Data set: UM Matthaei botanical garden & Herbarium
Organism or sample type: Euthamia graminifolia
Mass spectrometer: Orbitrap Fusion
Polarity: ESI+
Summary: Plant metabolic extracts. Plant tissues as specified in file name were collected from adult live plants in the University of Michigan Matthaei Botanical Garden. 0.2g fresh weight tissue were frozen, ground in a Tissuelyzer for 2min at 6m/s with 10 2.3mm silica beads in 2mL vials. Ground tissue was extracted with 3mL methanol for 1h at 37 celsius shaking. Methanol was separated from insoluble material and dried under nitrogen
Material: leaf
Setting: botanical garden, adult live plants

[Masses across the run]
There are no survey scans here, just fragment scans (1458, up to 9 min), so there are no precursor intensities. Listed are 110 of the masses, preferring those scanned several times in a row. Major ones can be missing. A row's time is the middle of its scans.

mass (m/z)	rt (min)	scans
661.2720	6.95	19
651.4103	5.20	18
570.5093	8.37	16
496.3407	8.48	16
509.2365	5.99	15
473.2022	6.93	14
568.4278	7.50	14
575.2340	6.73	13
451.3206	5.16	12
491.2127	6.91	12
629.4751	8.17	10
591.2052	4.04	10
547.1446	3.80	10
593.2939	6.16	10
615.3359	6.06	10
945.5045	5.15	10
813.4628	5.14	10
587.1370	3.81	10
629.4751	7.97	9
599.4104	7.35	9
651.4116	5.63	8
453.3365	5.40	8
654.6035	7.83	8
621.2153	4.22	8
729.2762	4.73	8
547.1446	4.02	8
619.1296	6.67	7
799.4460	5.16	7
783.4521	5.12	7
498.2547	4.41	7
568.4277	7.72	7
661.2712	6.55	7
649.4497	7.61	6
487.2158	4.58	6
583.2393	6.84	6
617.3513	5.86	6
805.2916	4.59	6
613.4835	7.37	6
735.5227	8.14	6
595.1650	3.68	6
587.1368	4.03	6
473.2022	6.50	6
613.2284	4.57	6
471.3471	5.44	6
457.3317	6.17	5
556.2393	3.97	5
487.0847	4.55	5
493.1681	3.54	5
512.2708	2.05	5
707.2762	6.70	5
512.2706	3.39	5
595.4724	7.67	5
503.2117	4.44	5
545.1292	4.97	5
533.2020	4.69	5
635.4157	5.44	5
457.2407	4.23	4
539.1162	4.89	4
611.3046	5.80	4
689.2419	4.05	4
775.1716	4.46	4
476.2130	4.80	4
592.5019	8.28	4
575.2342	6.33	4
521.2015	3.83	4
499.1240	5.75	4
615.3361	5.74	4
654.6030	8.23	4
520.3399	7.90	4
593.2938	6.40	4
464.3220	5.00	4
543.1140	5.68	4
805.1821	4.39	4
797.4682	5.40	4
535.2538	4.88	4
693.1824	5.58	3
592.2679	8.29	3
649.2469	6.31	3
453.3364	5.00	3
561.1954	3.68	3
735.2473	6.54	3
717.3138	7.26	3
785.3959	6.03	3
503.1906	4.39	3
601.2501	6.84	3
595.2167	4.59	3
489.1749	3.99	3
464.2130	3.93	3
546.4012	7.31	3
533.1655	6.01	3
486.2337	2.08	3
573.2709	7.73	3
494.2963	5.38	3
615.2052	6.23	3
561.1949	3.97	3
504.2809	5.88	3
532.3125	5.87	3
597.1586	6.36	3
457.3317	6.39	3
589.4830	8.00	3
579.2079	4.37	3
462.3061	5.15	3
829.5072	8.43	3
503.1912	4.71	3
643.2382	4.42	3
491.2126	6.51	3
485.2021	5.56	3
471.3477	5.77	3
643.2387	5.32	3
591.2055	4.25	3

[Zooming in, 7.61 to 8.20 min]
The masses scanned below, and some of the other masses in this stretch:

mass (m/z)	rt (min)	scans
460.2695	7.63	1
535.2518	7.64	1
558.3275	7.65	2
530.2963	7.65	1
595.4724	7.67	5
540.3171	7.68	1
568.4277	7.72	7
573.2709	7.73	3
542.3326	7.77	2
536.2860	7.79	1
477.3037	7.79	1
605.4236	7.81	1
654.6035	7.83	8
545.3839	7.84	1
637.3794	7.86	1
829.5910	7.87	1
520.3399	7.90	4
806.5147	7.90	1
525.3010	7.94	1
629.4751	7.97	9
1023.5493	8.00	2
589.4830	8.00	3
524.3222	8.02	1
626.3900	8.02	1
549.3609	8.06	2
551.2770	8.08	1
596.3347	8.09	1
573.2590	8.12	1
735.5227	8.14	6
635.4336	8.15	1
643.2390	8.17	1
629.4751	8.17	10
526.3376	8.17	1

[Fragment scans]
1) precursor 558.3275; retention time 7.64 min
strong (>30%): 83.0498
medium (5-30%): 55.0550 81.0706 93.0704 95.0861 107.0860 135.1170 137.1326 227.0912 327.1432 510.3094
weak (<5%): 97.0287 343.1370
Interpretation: C28H48NO10+; most likely C28H44O10 as [M+NH4]+. No structure assigned. Confidence 0.97. Class: Saccharolipids.
Peaks:
  m/z 55.0550 C4H7+
  m/z 81.0706 C6H9+
  m/z 83.0498 C5H7O+
  m/z 93.0704 C7H9+
  m/z 95.0861 C7H11+
  m/z 97.0287 C5H5O2+
  m/z 107.0860 C8H11+
  m/z 135.1170 C10H15+
  m/z 137.1326 C10H17+
  m/z 227.0912 C11H15O5+
  m/z 327.1432 C16H23O7+

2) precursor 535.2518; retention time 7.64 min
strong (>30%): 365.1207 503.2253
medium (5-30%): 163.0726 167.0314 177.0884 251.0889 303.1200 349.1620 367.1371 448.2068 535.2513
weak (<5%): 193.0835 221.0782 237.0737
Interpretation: C26H40NaO10+; most likely C26H40O10 as [M+Na]+. No structure assigned. Confidence 0.97.
Peaks:
  m/z 163.0726 C8H12NaO2+
  m/z 167.0314 C6H8NaO4+
  m/z 177.0884 C9H14NaO2+
  m/z 193.0835 C9H14NaO3+
  m/z 221.0782 C10H14NaO4+
  m/z 237.0737 C10H14NaO5+
  m/z 251.0889 C11H16NaO5+
  m/z 303.1200 C15H20NaO5+
  m/z 349.1620 C17H26NaO6+ (C9H14O4 lost)
  m/z 365.1207 C16H22NaO8+ (C10H18O2 lost)
  m/z 367.1371 C16H24NaO8+ (C10H16O2 lost)
  m/z 503.2253 C25H36NaO9+ (CH4O lost)
  m/z 535.2513 C26H40NaO10+ precursor

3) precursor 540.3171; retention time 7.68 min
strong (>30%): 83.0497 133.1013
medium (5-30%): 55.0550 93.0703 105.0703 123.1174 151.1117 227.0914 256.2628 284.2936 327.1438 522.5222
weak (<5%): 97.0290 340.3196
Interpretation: Best ion formula, uncertain: C28H46NO9+. Confidence 0.81.
Peaks:
  m/z 55.0550 C4H7+
  m/z 83.0497 C5H7O+
  m/z 93.0703 C7H9+
  m/z 97.0290 C5H5O2+
  m/z 105.0703 C8H9+
  m/z 123.1174 C9H15+
  m/z 133.1013 C10H13+
  m/z 151.1117 C10H15O+
  m/z 227.0914 C11H15O5+
  m/z 256.2628 C16H34NO+
  m/z 327.1438 C16H23O7+

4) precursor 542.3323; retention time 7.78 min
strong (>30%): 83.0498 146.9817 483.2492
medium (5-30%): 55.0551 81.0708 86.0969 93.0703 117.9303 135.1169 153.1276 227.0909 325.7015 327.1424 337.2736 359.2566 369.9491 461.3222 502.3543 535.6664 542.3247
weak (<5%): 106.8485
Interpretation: C28H48NO9+; most likely C28H44O9 as [M+NH4]+. No structure assigned. A better scan would help confirm this. Confidence 0.92.
Peaks:
  m/z 55.0551 C4H7+
  m/z 81.0708 C6H9+
  m/z 83.0498 C5H7O+
  m/z 93.0703 C7H9+
  m/z 135.1169 C10H15+
  m/z 153.1276 C10H17O+
  m/z 227.0909 C11H15O5+
  m/z 337.2736 C21H37O3+

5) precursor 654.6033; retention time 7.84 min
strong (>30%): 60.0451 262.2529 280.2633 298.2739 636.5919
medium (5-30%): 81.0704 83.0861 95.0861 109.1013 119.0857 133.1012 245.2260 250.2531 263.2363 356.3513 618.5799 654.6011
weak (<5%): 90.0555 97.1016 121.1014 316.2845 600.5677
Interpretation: C40H80NO5+; most likely C40H79NO5 as [M+H]+. No structure assigned. Confidence 1.00. Class: Sphingolipids.
Peaks:
  m/z 60.0451 C2H6NO+
  m/z 81.0704 C6H9+
  m/z 83.0861 C6H11+
  m/z 90.0555 C3H8NO2+
  m/z 95.0861 C7H11+
  m/z 97.1016 C7H13+
  m/z 109.1013 C8H13+
  m/z 119.0857 C9H11+
  m/z 121.1014 C9H13+
  m/z 133.1012 C10H13+
  m/z 245.2260 C18H29+
  m/z 250.2531 C17H32N+
  m/z 262.2529 C18H32N+
  m/z 263.2363 C18H31O+
  m/z 280.2633 C18H34NO+
  m/z 298.2739 C18H36NO2+
  m/z 316.2845 C18H38NO3+
  m/z 636.5919 C40H78NO4+ (H2O lost)
  m/z 654.6011 C40H80NO5+ precursor

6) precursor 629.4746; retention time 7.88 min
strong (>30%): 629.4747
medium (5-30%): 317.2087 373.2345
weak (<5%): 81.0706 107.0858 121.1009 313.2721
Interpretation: C37H66NaO6+; most likely C37H66O6 as [M+Na]+. No structure assigned. Confidence 0.98.
Peaks:
  m/z 81.0706 C6H9+
  m/z 107.0858 C8H11+
  m/z 121.1009 C9H13+
  m/z 317.2087 C18H30NaO3+
  m/z 373.2345 C21H34NaO4+
  m/z 629.4747 C37H66NaO6+ precursor

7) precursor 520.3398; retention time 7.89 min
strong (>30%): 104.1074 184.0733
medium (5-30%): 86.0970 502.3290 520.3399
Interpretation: lysophosphatidylcholine; LPC 18:2; C26H50NO7P; [M+H]+.
Peaks:
  m/z 86.0970 C5H12N+
  m/z 104.1074 C5H14NO+
  m/z 184.0733 C5H15NO4P+
  m/z 502.3290 C26H49NO6P+ (H2O lost)
  m/z 520.3399 C26H51NO7P+ precursor

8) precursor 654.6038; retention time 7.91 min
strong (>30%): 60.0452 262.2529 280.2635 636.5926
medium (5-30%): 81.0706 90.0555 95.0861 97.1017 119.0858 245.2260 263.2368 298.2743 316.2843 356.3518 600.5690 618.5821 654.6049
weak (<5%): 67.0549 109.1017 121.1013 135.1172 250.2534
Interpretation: C40H80NO5+; most likely C40H79NO5 as [M+H]+. No structure assigned. Confidence 1.00. Class: Sphingolipids.
Peaks:
  m/z 60.0452 C2H6NO+
  m/z 67.0549 C5H7+
  m/z 81.0706 C6H9+
  m/z 90.0555 C3H8NO2+
  m/z 95.0861 C7H11+
  m/z 97.1017 C7H13+
  m/z 109.1017 C8H13+
  m/z 119.0858 C9H11+
  m/z 121.1013 C9H13+
  m/z 135.1172 C10H15+
  m/z 245.2260 C18H29+
  m/z 250.2534 C17H32N+
  m/z 262.2529 C18H32N+
  m/z 263.2368 C18H31O+
  m/z 280.2635 C18H34NO+
  m/z 298.2743 C18H36NO2+
  m/z 316.2843 C18H38NO3+
  m/z 356.3518 C22H46NO2+
  m/z 618.5821 C40H76NO3+ (2 H2O lost)
  m/z 636.5926 C40H78NO4+ (H2O lost)
  m/z 654.6049 C40H80NO5+ precursor

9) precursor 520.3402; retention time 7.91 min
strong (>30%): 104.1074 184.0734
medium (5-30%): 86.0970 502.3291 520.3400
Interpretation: lysophosphatidylcholine; LPC 18:2; C26H50NO7P; [M+H]+.
Peaks:
  m/z 86.0970 C5H12N+
  m/z 104.1074 C5H14NO+
  m/z 184.0734 C5H15NO4P+
  m/z 502.3291 C26H49NO6P+ (H2O lost)
  m/z 520.3400 C26H51NO7P+ precursor

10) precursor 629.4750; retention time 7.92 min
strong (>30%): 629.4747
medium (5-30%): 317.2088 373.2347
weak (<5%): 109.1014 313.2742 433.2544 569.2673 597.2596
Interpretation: C37H66NaO6+; most likely C37H66O6 as [M+Na]+. No structure assigned. Confidence 0.96. Class: Glycerolipids.
Peaks:
  m/z 109.1014 C8H13+
  m/z 313.2742 C19H37O3+
  m/z 317.2088 C18H30NaO3+
  m/z 373.2347 C21H34NaO4+
  m/z 629.4747 C37H66NaO6+ precursor

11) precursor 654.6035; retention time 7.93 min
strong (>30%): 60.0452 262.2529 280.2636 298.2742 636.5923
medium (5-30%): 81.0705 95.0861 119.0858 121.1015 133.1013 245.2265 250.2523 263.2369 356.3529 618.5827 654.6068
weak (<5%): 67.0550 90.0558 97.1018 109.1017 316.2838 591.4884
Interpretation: C40H80NO5+; most likely C40H79NO5 as [M+H]+. No structure assigned. Confidence 1.00.
Peaks:
  m/z 60.0452 C2H6NO+
  m/z 67.0550 C5H7+
  m/z 81.0705 C6H9+
  m/z 90.0558 C3H8NO2+
  m/z 95.0861 C7H11+
  m/z 97.1018 C7H13+
  m/z 109.1017 C8H13+
  m/z 119.0858 C9H11+
  m/z 121.1015 C9H13+
  m/z 133.1013 C10H13+
  m/z 245.2265 C18H29+
  m/z 250.2523 C17H32N+
  m/z 262.2529 C18H32N+
  m/z 263.2369 C18H31O+
  m/z 280.2636 C18H34NO+
  m/z 298.2742 C18H36NO2+
  m/z 356.3529 C22H46NO2+
  m/z 618.5827 C40H76NO3+ (2 H2O lost)
  m/z 636.5923 C40H78NO4+ (H2O lost)
  m/z 654.6068 C40H80NO5+ precursor

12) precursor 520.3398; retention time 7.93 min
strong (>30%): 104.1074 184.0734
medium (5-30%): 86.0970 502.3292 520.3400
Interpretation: Fragments are those of a lysophosphatidylcholine. Mass fits LPC 18:2, C26H50NO7P, as [M+H]+.
Peaks:
  m/z 86.0970 C5H12N+
  m/z 104.1074 C5H14NO+
  m/z 184.0734 C5H15NO4P+
  m/z 502.3292 C26H49NO6P+ (H2O lost)
  m/z 520.3400 C26H51NO7P+ precursor

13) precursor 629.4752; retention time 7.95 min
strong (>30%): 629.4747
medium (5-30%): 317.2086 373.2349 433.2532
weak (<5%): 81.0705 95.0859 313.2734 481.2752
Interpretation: C37H66NaO6+; most likely C37H66O6 as [M+Na]+. No structure assigned. Confidence 0.94.
Peaks:
  m/z 81.0705 C6H9+
  m/z 95.0859 C7H11+
  m/z 313.2734 C19H37O3+
  m/z 317.2086 C18H30NaO3+
  m/z 373.2349 C21H34NaO4+
  m/z 629.4747 C37H66NaO6+ precursor

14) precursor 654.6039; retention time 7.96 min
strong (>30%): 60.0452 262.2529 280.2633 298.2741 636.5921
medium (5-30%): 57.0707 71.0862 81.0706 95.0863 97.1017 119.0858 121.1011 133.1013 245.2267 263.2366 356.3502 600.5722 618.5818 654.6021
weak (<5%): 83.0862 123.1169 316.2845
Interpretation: C40H80NO5+; most likely C40H79NO5 as [M+H]+. No structure assigned. Confidence 1.00. Class: Sphingolipids.
Peaks:
  m/z 57.0707 C4H9+
  m/z 60.0452 C2H6NO+
  m/z 71.0862 C5H11+
  m/z 81.0706 C6H9+
  m/z 83.0862 C6H11+
  m/z 95.0863 C7H11+
  m/z 97.1017 C7H13+
  m/z 119.0858 C9H11+
  m/z 121.1011 C9H13+
  m/z 123.1169 C9H15+
  m/z 133.1013 C10H13+
  m/z 245.2267 C18H29+
  m/z 262.2529 C18H32N+
  m/z 263.2366 C18H31O+
  m/z 280.2633 C18H34NO+
  m/z 298.2741 C18H36NO2+
  m/z 316.2845 C18H38NO3+
  m/z 600.5722 C40H74NO2+ (3 H2O lost)
  m/z 618.5818 C40H76NO3+ (2 H2O lost)
  m/z 636.5921 C40H78NO4+ (H2O lost)
  m/z 654.6021 C40H80NO5+ precursor

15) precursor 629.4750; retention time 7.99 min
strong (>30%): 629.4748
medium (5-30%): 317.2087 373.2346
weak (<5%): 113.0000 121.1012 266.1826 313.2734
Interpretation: C37H66NaO6+; most likely C37H66O6 as [M+Na]+. No structure assigned. Confidence 0.97.
Peaks:
  m/z 121.1012 C9H13+
  m/z 313.2734 C19H37O3+
  m/z 317.2087 C18H30NaO3+
  m/z 373.2346 C21H34NaO4+
  m/z 629.4748 C37H66NaO6+ precursor

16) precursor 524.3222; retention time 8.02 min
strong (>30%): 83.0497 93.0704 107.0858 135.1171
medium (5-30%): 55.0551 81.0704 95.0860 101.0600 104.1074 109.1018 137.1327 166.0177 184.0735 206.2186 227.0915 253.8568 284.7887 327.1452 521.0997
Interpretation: Best ion formula, uncertain: C28H46NO8+. Confidence 0.62.
Peaks:
  m/z 55.0551 C4H7+
  m/z 81.0704 C6H9+
  m/z 83.0497 C5H7O+
  m/z 93.0704 C7H9+
  m/z 95.0860 C7H11+
  m/z 101.0600 C5H9O2+
  m/z 104.1074 C5H14NO+
  m/z 107.0858 C8H11+
  m/z 109.1018 C8H13+
  m/z 135.1171 C10H15+
  m/z 137.1327 C10H17+
  m/z 227.0915 C11H15O5+
  m/z 327.1452 C16H23O7+ (C12H23NO lost)

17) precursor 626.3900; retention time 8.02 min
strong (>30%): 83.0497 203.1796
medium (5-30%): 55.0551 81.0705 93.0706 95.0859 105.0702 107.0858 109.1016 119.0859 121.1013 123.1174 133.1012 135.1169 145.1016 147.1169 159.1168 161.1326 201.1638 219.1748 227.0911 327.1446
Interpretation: Best ion formula, uncertain: C33H56NO10+. Confidence 0.82.
Peaks:
  m/z 55.0551 C4H7+
  m/z 81.0705 C6H9+
  m/z 83.0497 C5H7O+
  m/z 93.0706 C7H9+
  m/z 95.0859 C7H11+
  m/z 105.0702 C8H9+
  m/z 107.0858 C8H11+
  m/z 109.1016 C8H13+
  m/z 119.0859 C9H11+
  m/z 121.1013 C9H13+
  m/z 123.1174 C9H15+
  m/z 133.1012 C10H13+
  m/z 135.1169 C10H15+
  m/z 145.1016 C11H13+
  m/z 147.1169 C11H15+
  m/z 159.1168 C12H15+
  m/z 161.1326 C12H17+
  m/z 201.1638 C15H21+
  m/z 203.1796 C15H23+
  m/z 219.1748 C15H23O+
  m/z 227.0911 C11H15O5+
  m/z 327.1446 C16H23O7+

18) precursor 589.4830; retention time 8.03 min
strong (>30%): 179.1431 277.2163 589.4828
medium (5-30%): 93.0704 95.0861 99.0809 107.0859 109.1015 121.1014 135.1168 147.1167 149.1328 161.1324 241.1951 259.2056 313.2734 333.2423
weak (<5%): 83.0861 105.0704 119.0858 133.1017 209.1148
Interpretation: Composition C37H65O5+; not identified further. Confidence 0.98.
Peaks:
  m/z 83.0861 C6H11+
  m/z 93.0704 C7H9+
  m/z 95.0861 C7H11+
  m/z 99.0809 C6H11O+
  m/z 105.0704 C8H9+
  m/z 107.0859 C8H11+
  m/z 109.1015 C8H13+
  m/z 119.0858 C9H11+
  m/z 121.1014 C9H13+
  m/z 133.1017 C10H13+
  m/z 135.1168 C10H15+
  m/z 147.1167 C11H15+
  m/z 149.1328 C11H17+
  m/z 161.1324 C12H17+
  m/z 179.1431 C12H19O+
  m/z 241.1951 C18H25+
  m/z 259.2056 C18H27O+
  m/z 277.2163 C18H29O2+
  m/z 313.2734 C19H37O3+
  m/z 333.2423 C21H33O3+
  m/z 589.4828 C37H65O5+ precursor

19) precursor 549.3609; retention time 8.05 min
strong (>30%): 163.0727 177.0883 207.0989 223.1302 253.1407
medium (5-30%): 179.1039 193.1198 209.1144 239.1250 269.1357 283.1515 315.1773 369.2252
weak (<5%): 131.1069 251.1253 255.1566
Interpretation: Formula candidates: C26H54NaO10+, score 0.29. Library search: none.

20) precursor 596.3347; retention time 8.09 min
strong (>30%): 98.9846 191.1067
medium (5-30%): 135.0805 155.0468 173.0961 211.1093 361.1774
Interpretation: C31H51NO8P+; most likely C31H47O8P as [M+NH4]+. No structure assigned. Confidence 0.75.
Peaks:
  m/z 98.9846 H4O4P+
  m/z 135.0805 C9H11O+
  m/z 155.0468 C4H12O4P+
  m/z 173.0961 C12H13O+
  m/z 191.1067 C12H15O2+
  m/z 211.1093 C8H20O4P+
  m/z 361.1774 C17H30O6P+

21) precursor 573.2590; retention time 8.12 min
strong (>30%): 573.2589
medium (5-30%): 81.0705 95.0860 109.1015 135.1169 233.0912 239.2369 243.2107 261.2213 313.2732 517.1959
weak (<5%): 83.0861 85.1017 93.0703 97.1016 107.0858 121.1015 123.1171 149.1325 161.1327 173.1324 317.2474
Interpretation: C29H43NaO8P+; most likely C29H43O8P as [M+Na]+. No structure assigned. This ion alone may not settle the call. Confidence 0.85.
Peaks:
  m/z 81.0705 C6H9+
  m/z 83.0861 C6H11+
  m/z 85.1017 C6H13+
  m/z 93.0703 C7H9+
  m/z 95.0860 C7H11+
  m/z 97.1016 C7H13+
  m/z 107.0858 C8H11+
  m/z 109.1015 C8H13+
  m/z 121.1015 C9H13+
  m/z 123.1171 C9H15+
  m/z 135.1169 C10H15+
  m/z 149.1325 C11H17+
  m/z 161.1327 C12H17+
  m/z 173.1324 C13H17+
  m/z 233.0912 C8H19NaO4P+
  m/z 239.2369 C16H31O+
  m/z 243.2107 C18H27+
  m/z 261.2213 C18H29O+
  m/z 313.2732 C19H37O3+
  m/z 317.2474 C21H33O2+
  m/z 517.1959 C25H35NaO8P+ (C4H8 lost)
  m/z 573.2589 C29H43NaO8P+ precursor

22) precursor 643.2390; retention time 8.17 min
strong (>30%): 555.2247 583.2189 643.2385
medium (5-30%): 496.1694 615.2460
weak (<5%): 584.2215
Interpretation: C34H35N4O9+; most likely C34H34N4O9 as [M+H]+. No structure assigned. Confidence 0.83.
Peaks:
  m/z 555.2247 C31H31N4O6+ (C3H4O3 lost)
  m/z 583.2189 C32H31N4O7+ (C2H4O2 lost)
  m/z 615.2460 C33H35N4O8+ (CO lost)
  m/z 643.2385 C34H35N4O9+ precursor

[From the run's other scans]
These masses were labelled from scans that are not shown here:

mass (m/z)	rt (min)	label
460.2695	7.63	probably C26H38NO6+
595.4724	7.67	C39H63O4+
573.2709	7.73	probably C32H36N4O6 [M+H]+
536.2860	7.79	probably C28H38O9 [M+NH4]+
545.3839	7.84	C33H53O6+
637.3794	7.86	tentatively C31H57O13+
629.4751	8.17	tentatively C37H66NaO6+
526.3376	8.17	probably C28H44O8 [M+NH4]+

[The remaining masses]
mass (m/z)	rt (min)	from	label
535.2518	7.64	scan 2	probably C26H40O10 [M+Na]+
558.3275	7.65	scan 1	probably C28H44O10 [M+NH4]+
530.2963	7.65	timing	probably [M+NH4]+ of the molecule that gives 535.2518 (C26H40O10)
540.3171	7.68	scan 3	tentatively C28H46NO9+
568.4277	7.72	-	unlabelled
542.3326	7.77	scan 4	probably C28H44O9 [M+NH4]+
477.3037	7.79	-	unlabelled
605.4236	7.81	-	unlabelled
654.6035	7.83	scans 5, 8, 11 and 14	probably C40H79NO5 [M+H]+
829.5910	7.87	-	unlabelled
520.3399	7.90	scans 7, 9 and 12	LPC 18:2, C26H50NO7P [M+H]+
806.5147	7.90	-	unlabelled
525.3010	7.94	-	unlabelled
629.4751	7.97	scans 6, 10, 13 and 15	probably C37H66O6 [M+Na]+
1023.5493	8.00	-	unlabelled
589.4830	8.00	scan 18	C37H65O5+
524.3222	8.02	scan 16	tentatively C28H46NO8+
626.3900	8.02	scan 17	tentatively C33H56NO10+
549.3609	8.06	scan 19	unlabelled
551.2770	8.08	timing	probably [M+H]+ of the molecule that gives 573.2590 (C29H43O8P)
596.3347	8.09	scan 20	probably C31H47O8P [M+NH4]+
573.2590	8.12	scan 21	probably C29H43O8P [M+Na]+
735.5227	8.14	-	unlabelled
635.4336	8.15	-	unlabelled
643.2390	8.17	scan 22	probably C34H34N4O9 [M+H]+

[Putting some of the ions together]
- At 7.64 min, 2 masses probably come from one molecule, C26H40O10: 535.2518 [M+Na]+ and 530.2963 [M+NH4]+.
- At 8.12 min, 2 masses probably come from one molecule, C29H43O8P: 573.2590 [M+Na]+ and 551.2770 [M+H]+.